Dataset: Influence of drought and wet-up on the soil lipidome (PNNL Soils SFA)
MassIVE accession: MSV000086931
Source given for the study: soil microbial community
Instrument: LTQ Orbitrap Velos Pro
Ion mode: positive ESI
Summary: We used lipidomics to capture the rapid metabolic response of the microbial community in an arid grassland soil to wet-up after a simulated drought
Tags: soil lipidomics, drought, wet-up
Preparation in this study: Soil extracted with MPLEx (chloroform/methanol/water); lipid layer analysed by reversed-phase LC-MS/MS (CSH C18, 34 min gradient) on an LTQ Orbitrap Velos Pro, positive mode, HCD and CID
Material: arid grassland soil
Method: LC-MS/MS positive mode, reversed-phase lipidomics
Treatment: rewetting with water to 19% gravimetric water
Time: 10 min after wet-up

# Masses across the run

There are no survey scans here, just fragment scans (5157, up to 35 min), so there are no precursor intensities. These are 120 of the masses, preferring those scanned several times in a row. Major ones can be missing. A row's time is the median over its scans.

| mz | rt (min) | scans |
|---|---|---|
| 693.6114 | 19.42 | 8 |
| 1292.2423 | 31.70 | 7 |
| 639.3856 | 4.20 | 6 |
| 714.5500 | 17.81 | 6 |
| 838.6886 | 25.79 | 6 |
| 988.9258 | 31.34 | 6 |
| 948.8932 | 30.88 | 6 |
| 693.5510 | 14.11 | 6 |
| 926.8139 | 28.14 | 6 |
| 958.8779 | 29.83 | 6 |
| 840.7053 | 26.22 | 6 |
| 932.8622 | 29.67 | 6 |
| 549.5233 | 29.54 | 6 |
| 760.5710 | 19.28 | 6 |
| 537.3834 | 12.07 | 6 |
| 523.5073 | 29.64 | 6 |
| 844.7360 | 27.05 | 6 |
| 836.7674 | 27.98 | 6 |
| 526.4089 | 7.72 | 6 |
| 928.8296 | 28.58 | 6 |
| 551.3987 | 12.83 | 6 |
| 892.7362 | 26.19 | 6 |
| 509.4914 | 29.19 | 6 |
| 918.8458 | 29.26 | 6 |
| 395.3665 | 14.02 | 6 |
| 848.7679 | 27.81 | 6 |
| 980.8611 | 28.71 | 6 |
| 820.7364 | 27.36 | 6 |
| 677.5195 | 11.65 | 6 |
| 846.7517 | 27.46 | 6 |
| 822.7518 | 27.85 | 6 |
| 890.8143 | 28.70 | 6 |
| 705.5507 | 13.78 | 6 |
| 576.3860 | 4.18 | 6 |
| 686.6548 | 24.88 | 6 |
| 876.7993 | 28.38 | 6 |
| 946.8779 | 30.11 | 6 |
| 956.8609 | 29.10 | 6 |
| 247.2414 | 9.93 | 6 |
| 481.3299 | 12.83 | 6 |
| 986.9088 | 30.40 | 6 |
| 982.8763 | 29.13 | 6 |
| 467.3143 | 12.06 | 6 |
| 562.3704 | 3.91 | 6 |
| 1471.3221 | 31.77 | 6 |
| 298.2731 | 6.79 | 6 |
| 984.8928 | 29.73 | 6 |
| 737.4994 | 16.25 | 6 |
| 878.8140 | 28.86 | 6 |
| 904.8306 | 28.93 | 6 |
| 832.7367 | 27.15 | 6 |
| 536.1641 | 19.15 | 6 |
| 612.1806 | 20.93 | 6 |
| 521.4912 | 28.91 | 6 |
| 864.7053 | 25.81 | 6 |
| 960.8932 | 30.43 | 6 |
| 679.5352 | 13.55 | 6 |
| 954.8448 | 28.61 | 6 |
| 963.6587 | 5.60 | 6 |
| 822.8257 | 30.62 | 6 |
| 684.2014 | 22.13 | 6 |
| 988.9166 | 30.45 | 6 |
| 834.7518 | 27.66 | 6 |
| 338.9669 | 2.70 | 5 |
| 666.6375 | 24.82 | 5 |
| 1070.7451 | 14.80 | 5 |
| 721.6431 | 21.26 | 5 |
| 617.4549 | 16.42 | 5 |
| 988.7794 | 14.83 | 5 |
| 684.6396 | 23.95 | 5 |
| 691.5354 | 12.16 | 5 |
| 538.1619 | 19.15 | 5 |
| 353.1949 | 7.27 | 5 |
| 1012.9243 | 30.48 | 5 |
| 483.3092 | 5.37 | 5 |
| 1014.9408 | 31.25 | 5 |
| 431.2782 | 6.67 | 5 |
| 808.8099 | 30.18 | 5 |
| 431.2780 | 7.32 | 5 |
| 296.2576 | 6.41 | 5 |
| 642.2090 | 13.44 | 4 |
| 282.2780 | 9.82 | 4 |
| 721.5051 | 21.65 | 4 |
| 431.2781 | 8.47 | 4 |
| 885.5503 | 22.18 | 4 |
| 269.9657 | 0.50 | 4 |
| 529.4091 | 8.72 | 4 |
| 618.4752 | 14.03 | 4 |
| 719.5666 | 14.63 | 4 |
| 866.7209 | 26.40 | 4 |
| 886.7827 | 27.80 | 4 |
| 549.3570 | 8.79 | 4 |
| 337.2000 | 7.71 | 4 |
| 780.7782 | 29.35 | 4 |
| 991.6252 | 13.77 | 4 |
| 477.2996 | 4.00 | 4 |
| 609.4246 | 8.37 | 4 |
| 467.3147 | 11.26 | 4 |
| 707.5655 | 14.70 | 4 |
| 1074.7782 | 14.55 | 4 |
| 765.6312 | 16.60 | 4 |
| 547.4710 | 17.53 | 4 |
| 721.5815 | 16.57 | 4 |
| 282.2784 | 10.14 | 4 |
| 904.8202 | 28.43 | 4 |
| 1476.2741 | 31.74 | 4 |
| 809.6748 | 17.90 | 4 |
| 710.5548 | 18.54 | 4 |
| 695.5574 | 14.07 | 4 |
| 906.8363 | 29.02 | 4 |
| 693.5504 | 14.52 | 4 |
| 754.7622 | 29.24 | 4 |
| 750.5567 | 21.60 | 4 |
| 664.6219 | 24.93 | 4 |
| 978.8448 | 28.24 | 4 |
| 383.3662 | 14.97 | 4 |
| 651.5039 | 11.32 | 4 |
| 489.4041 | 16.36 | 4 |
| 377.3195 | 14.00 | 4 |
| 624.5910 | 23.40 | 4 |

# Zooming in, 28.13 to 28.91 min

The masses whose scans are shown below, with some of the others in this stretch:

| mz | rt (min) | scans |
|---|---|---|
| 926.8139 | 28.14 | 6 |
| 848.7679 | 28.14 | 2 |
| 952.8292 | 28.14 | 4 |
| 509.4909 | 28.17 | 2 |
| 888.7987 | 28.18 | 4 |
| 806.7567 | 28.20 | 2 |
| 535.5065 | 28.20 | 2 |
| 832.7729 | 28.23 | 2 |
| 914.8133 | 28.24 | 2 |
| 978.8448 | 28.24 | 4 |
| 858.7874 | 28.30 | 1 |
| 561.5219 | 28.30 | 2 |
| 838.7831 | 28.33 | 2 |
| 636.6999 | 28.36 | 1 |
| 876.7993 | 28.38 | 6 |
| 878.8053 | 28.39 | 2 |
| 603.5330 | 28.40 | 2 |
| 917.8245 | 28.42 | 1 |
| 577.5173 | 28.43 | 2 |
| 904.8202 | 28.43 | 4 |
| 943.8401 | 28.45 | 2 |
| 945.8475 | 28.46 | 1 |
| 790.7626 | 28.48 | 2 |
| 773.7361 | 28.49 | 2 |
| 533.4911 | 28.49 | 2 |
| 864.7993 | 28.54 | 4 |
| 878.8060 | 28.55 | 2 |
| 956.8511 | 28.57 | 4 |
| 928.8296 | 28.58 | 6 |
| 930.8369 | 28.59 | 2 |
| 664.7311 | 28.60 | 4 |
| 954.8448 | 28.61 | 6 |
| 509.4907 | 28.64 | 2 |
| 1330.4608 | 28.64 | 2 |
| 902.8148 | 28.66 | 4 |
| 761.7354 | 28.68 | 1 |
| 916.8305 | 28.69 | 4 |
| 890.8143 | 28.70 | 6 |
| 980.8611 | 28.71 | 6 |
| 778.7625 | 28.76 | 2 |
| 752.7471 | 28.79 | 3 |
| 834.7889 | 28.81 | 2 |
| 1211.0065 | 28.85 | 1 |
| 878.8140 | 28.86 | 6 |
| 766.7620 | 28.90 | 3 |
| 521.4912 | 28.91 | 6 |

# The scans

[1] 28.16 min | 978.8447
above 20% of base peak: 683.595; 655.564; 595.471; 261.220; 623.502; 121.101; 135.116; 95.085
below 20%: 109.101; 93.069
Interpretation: Fragments: 683.595 C45H79O4+, 655.564 C43H75O4+, 623.502 C41H67O4+, 595.471 C39H63O4+, 261.220 C18H29O+, 121.101 C9H13+. triacylglycerol; TG 60:7; C63H108O6; [M+NH4]+.

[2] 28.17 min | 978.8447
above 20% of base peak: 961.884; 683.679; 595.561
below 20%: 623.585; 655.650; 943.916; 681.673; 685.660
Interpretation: Fragments: 685.660 C50H85+, 681.673 C44H89O4+. Composition C63H112NO6+; not identified further. Much of the strong signal is not assigned to this ion.

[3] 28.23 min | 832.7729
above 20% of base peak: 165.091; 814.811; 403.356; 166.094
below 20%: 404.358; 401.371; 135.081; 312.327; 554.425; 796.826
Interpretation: Tentative composition C53H102NO5+.

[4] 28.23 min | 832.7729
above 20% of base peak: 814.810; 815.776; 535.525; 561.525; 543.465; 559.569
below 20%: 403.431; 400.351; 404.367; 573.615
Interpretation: Peaks explained: 561.525 C37H69O3+, 403.431 C29H55+. Tentative composition C53H102NO5+.

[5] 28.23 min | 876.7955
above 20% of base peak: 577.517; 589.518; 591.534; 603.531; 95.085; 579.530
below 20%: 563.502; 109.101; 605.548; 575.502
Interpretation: Assigned product ions: 603.531 C39H71O4+, 591.534 C38H71O4+, 589.518 C38H69O4+, 579.530 C37H71O4+, 577.517 C37H69O4+, 95.085 C7H11+. Level 3: TG 52:2 | C55H102O6 | [M+NH4]+.

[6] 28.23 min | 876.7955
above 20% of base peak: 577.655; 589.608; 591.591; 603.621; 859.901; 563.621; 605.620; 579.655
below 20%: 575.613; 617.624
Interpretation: Composition C55H106NO6+; not identified further. This scan alone may not settle the call.

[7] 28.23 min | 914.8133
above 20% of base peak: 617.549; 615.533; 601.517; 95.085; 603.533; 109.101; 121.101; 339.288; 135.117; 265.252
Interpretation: Peaks explained: 617.549 C40H73O4+, 615.533 C40H71O4+. Level 3: TG 55:4 | C58H104O6 | [M+NH4]+.

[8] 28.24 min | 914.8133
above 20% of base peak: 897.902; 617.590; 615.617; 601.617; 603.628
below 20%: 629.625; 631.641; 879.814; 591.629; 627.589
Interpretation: Tentative composition C58H108NO6+.

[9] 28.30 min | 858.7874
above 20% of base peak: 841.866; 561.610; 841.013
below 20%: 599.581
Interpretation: Tentative composition C55H104NO5+. This scan alone may not settle the call. Much of the strong signal is not assigned to this ion.

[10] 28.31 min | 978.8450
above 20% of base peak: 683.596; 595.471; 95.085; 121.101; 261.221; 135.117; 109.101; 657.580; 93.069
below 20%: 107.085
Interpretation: [M+NH4]+ of TG 60:7, C63H108O6 (rule-based lipid annotation).

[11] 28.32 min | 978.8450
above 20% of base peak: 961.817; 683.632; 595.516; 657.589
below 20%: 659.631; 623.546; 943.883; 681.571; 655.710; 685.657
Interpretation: Composition C63H112NO6+; not identified further. (p = 1.00) Likely class: Glycerolipids.

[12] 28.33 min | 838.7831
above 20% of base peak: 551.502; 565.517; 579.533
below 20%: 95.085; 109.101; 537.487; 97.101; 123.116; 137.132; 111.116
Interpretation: Fragment formulas: 579.533 C37H71O4+, 565.517 C36H69O4+, 551.502 C35H67O4+, 537.487 C34H65O4+, 109.101 C8H13+, 95.085 C7H11+. [M+NH4]+ of TG 49:0, C52H100O6 (rule-based lipid annotation). Sum composition; the individual chains are not resolved.

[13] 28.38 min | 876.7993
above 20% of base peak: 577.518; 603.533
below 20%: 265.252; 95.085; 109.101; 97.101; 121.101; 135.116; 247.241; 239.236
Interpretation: triacylglycerol; TG 52:2; C55H102O6; [M+NH4]+.

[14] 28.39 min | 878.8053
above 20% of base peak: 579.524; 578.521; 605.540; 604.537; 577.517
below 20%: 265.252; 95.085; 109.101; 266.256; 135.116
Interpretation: Composition C55H106NO6+; not identified further. The selected precursor is its M+2 isotope peak.

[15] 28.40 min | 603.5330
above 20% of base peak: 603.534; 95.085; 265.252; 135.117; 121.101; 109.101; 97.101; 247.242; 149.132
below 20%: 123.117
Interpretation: Composition C39H71O4+; not identified further. (p = 1.00) Likely class: Glycerolipids.

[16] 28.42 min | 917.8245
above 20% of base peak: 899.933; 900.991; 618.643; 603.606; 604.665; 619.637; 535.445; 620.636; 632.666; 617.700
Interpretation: Tentative composition C57H109N2O6+. Another ion of the same compound would help confirm this.

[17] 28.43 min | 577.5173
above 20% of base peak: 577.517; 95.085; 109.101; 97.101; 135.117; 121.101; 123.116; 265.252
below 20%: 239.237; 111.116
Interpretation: Assigned product ions: 109.101 C8H13+, 97.101 C7H13+, 95.085 C7H11+. Composition C37H69O4+; not identified further. (p = 1.00) Likely class: Glycerolipids.

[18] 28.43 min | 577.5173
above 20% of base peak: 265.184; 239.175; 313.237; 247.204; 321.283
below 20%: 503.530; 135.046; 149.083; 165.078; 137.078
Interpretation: Composition C37H69O4+; not identified further. This scan alone may not settle the call.

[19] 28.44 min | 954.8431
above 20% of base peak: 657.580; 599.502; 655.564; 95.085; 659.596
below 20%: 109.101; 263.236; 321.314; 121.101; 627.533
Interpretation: triacylglycerol; TG 58:5; C61H108O6; [M+NH4]+.

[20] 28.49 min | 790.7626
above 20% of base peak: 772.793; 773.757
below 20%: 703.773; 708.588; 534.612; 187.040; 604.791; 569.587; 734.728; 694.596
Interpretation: Tentative composition C51H100NO4+. This scan alone may not settle the call.

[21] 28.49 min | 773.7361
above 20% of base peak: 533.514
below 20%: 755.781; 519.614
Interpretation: Tentative composition C51H97O4+. Another ion of the same compound would help confirm this. Much of the strong signal is not assigned to this ion.

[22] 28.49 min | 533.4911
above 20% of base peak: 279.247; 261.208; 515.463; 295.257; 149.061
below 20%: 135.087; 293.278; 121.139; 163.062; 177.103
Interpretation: Tentative composition C35H65O3+. This scan alone may not settle the call. Much of the strong signal is not assigned to this ion.

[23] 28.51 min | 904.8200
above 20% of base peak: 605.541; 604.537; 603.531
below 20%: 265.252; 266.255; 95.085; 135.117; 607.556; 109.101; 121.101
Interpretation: Tentative composition C57H108NO6+. The selected precursor is its M+2 isotope peak.

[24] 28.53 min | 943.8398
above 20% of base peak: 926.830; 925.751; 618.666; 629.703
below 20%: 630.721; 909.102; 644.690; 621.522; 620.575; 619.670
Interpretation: Tentative composition C59H111N2O6+. Another ion of the same compound would help confirm this.

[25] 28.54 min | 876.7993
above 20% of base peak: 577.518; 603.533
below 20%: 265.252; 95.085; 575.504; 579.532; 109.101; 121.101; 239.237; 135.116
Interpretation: triacylglycerol; TG 52:2; C55H102O6; [M+NH4]+.

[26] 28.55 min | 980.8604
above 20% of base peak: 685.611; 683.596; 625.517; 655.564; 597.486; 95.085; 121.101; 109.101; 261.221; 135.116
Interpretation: Level 3: TG 60:6 | C63H110O6 | [M+NH4]+.

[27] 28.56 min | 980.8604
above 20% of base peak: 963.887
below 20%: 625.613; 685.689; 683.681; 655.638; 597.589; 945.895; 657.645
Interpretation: Tentative composition C63H114NO6+. This scan alone may not settle the call. Much of the strong signal is not assigned to this ion.

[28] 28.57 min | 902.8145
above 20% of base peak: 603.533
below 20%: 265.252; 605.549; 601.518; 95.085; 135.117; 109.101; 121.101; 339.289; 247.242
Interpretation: Assigned product ions: 603.533 C39H71O4+, 265.252 C18H33O+. triacylglycerol; TG 54:3; C57H104O6; [M+NH4]+.

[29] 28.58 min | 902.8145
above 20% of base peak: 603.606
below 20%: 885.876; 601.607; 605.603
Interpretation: Tentative composition C57H108NO6+.

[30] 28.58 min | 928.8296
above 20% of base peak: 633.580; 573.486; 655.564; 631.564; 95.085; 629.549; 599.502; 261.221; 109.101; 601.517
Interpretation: [M+NH4]+ of TG 56:4, C59H106O6 (rule-based lipid annotation).

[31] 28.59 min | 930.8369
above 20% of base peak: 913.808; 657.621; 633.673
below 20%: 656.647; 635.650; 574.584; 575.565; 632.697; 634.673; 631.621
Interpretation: Tentative composition C59H110NO6+. The selected precursor is its M+2 isotope peak. (p = 0.71)

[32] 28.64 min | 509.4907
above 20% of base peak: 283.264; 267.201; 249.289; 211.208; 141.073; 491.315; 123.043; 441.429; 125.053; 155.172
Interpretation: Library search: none. Formula: undetermined. Mass differences fit C5H8 to 441.429.

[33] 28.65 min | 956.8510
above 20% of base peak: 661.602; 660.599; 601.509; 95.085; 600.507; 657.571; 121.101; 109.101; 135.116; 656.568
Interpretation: Tentative composition C61H112NO6+. The selected precursor is its M+2 isotope peak. (p = 0.69)

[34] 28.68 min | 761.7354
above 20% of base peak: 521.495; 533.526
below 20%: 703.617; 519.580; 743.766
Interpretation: Tentative composition C50H97O4+. This scan alone may not settle the call.

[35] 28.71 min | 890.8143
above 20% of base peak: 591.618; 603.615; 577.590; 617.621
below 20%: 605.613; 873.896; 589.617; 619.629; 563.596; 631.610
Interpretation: Composition C56H108NO6+; not identified further. This scan alone may not settle the call.

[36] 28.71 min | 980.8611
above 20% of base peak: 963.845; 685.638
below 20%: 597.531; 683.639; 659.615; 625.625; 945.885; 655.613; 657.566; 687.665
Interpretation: Tentative composition C63H114NO6+.

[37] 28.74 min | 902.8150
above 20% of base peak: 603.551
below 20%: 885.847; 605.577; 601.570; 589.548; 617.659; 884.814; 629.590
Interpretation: Peaks explained: 617.659 C43H85O+, 603.551 C36H75O6+. Ion C57H108NO6+, likely [M+NH4]+ of C57H104O6; structure open. (p = 0.73)

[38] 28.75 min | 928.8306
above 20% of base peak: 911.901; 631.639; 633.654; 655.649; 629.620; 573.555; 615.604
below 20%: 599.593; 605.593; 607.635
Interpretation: Fragments: 633.654 C43H85O2+, 631.639 C43H83O2+, 629.620 C43H81O2+, 615.604 C42H79O2+. Composition C59H110NO6+; not identified further.

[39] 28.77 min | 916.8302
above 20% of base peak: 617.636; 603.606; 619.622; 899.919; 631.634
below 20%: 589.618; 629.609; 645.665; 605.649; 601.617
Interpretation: Tentative composition C58H110NO6+.

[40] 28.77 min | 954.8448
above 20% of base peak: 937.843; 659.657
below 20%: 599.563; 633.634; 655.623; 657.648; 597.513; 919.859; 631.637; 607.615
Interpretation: Assigned ions: 655.623 C41H83O5+, 633.634 C46H81+. Tentative composition C61H112NO6+. (p = 0.79)

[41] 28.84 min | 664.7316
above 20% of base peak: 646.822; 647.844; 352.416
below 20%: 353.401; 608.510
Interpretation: Reads as inorganic or metal-containing ion. (p = 0.65)

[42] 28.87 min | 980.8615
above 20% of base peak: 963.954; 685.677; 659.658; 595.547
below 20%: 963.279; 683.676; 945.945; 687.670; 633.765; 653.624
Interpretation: Tentative composition C63H114NO6+.

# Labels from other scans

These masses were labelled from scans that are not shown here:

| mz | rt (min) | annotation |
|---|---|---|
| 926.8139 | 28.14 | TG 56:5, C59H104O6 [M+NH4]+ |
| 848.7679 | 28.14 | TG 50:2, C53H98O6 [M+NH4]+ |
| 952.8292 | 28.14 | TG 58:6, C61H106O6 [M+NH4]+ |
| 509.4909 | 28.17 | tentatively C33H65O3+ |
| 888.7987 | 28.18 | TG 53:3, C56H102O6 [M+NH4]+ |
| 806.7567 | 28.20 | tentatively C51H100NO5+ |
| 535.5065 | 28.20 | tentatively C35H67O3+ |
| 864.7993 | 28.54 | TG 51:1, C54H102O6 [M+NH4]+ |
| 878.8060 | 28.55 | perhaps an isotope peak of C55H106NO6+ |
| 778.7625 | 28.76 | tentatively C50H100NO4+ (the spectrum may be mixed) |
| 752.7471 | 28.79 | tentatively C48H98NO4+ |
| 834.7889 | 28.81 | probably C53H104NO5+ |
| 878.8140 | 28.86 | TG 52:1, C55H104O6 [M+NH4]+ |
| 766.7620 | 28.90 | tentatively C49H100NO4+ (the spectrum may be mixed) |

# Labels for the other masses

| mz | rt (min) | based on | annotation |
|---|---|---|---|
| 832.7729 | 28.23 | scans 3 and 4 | tentatively C53H102NO5+ |
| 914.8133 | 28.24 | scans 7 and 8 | TG 55:4, C58H104O6 [M+NH4]+ |
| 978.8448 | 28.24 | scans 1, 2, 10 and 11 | TG 60:7, C63H108O6 [M+NH4]+ |
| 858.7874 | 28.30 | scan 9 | tentatively C55H104NO5+ (the spectrum may be mixed) |
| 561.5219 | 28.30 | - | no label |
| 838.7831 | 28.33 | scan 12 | TG 49:0, C52H100O6 [M+NH4]+ |
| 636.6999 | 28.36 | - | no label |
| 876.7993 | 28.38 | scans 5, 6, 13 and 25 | TG 52:2, C55H102O6 [M+NH4]+ |
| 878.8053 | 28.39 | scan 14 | perhaps an isotope peak of C55H106NO6+ |
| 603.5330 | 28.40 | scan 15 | C39H71O4+ |
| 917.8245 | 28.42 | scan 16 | tentatively C57H109N2O6+ |
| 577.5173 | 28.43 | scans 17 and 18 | C37H69O4+ |
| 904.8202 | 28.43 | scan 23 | perhaps an isotope peak of C57H108NO6+ |
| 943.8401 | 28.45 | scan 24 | tentatively C59H111N2O6+ |
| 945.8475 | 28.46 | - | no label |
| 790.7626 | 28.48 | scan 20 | tentatively C51H100NO4+ |
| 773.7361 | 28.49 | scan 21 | tentatively C51H97O4+ (the spectrum may be mixed) |
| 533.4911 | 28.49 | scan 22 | tentatively C35H65O3+ (the spectrum may be mixed) |
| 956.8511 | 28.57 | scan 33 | perhaps an isotope peak of C61H112NO6+ |
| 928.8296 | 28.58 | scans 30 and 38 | TG 56:4, C59H106O6 [M+NH4]+ |
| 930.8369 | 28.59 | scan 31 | perhaps an isotope peak of C59H110NO6+ |
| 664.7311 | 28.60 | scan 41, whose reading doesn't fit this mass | no label |
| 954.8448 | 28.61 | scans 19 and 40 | TG 58:5, C61H108O6 [M+NH4]+ |
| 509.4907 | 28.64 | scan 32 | no label |
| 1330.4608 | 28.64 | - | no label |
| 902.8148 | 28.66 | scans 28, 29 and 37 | TG 54:3, C57H104O6 [M+NH4]+ |
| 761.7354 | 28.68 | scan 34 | tentatively C50H97O4+ |
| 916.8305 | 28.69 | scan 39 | tentatively C58H110NO6+ |
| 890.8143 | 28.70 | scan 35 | probably C56H108NO6+ |
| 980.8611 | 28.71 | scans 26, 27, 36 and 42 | TG 60:6, C63H110O6 [M+NH4]+ |
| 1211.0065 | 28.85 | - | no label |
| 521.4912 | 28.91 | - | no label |